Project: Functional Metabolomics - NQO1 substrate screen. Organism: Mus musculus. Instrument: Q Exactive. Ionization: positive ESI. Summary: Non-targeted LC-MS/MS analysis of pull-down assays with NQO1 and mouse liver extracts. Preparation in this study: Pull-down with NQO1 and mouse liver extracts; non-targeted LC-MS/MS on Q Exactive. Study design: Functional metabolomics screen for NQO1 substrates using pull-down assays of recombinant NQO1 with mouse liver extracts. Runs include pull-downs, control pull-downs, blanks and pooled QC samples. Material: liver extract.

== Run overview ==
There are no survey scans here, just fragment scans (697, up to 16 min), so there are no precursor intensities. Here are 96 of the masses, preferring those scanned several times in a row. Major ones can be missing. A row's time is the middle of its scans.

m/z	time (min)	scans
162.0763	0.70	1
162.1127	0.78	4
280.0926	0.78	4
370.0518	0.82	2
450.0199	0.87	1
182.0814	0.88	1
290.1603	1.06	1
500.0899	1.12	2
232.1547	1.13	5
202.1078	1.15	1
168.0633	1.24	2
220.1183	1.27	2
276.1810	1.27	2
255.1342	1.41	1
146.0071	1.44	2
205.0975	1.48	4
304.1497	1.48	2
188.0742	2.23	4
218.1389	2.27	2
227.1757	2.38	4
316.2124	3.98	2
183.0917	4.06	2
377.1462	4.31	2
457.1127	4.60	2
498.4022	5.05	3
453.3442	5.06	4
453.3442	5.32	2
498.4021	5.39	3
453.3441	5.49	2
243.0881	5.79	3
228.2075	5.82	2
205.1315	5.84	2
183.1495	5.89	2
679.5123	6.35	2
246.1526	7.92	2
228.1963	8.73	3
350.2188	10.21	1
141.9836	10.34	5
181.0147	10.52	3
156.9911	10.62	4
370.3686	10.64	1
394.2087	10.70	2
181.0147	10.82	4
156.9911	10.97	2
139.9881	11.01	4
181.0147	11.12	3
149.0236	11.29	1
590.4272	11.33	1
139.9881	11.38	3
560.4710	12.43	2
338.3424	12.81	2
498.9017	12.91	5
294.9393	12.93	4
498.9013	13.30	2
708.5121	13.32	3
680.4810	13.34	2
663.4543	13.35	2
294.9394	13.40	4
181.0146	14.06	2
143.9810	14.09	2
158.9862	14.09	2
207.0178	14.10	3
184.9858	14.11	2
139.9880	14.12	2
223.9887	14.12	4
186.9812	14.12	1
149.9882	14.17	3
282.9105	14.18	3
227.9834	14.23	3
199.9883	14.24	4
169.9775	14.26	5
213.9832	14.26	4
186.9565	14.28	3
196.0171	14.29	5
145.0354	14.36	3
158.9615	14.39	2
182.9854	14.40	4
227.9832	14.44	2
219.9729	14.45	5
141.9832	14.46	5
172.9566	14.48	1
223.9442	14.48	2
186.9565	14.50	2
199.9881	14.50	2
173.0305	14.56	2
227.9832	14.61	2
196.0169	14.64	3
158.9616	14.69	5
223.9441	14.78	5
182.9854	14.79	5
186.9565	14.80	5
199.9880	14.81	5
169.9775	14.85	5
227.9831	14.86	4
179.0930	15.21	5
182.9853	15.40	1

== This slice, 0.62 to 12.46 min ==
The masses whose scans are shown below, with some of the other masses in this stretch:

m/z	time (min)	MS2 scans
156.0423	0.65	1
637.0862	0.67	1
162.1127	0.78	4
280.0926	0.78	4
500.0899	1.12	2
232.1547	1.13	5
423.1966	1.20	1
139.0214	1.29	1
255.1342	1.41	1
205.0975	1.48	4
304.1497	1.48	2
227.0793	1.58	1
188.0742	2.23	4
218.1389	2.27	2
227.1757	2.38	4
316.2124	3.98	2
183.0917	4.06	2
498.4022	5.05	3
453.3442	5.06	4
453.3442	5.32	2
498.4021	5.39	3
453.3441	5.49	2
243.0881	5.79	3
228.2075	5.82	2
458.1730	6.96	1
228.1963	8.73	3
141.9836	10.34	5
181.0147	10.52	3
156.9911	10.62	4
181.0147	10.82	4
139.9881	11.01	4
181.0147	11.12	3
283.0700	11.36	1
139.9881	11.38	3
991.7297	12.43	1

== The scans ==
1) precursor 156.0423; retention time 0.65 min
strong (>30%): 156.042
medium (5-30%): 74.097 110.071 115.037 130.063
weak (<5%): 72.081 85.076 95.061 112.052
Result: Losses from the precursor: CO2 to 112.052. Formula: undetermined. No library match.

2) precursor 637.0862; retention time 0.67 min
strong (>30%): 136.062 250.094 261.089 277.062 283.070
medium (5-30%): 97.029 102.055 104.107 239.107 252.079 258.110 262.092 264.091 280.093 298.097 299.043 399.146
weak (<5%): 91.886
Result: Formula: undetermined. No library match.

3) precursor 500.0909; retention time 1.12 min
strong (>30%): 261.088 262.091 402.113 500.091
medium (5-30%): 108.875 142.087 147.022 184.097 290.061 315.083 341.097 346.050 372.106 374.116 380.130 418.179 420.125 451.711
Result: Losses from the precursor: H3PO4 to 402.113. Formula: undetermined. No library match.

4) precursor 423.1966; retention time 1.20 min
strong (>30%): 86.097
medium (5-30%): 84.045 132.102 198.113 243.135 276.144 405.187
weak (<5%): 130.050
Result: Losses from the precursor: H2O to 405.187. Ion C17H31N2O10+, likely [M+H]+ of C17H30N2O10; structure open. Estimated probability 0.71.

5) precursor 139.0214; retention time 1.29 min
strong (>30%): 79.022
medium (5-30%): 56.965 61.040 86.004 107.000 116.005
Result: Ranked ion formulas (unconfirmed): C7H7OS+, score 0.61. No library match.

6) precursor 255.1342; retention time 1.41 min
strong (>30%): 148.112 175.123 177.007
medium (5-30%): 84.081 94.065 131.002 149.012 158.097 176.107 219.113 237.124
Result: Losses from the precursor: H2O to 237.124. Tentatively pyrraline, NC(CCCCn1c(C=O)ccc1CO)C(=O)O (C12H18N2O4, [M+H]+). Estimated probability 0.68.
Chance of each structure for C12H18N2O4 [M+H]+: 68% pyrraline, NC(CCCCn1c(C=O)ccc1CO)C(=O)O | 4% NC(CCCCc1cc(CO)[nH]c1C=O)C(=O)O | 28% something else

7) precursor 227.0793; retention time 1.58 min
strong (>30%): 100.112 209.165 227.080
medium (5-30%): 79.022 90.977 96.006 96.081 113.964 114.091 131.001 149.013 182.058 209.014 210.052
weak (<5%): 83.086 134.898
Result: Losses from the precursor: NH3 to 210.052, CH3NO to 182.058. Ion formula C11H12N2NaO2+; adduct and structure open.

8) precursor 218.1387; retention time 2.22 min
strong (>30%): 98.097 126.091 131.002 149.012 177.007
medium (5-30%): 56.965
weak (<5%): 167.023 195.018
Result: Ion formula C10H20NO4+; adduct and structure open. Some main peaks are unassigned, so the spectrum may be mixed.

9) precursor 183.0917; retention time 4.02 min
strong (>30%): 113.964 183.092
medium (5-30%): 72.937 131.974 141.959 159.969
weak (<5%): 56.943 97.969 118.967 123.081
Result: Likely inorganic or metal-containing ion. Estimated probability 0.80.

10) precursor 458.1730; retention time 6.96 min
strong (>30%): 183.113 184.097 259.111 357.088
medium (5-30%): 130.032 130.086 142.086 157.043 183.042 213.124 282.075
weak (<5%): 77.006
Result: Ranked ion formulas (unconfirmed): C18H33KN3O6S+, score 0.10. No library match.

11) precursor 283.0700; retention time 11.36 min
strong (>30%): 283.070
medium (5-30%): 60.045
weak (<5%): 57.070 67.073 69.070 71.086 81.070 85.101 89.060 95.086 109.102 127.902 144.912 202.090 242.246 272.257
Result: Formula: undetermined. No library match.

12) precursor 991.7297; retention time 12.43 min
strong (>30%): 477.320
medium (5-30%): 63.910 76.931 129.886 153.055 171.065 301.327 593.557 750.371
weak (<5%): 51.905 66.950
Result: Formula: undetermined. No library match.

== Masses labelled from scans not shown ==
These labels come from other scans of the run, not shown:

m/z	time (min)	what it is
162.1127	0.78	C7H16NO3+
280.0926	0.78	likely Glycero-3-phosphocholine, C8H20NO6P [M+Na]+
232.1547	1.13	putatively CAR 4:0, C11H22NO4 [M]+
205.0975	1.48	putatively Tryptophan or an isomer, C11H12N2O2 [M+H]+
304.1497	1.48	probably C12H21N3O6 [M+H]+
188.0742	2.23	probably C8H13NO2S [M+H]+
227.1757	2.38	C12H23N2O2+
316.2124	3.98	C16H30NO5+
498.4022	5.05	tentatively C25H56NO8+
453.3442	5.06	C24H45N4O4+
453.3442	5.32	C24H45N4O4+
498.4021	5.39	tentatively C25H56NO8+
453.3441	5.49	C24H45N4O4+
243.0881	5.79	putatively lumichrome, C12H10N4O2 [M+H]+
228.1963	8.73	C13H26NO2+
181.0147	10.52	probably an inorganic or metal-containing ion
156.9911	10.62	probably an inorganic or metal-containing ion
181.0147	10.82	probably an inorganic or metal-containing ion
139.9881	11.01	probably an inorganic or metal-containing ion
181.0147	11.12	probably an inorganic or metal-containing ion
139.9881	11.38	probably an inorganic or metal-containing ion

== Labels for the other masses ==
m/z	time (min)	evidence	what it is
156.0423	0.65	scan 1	unassigned
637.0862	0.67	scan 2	unassigned
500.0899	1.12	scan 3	unassigned
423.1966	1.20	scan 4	probably C17H30N2O10 [M+H]+
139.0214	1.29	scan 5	unassigned
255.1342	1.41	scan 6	tentatively pyrraline, C12H18N2O4 [M+H]+
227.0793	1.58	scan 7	probably C11H12N2NaO2+
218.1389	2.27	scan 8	probably C10H20NO4+ (the spectrum may be mixed)
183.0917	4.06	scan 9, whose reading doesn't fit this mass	unassigned
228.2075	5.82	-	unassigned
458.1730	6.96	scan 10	unassigned
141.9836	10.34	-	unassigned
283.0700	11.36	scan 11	unassigned
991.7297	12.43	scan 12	unassigned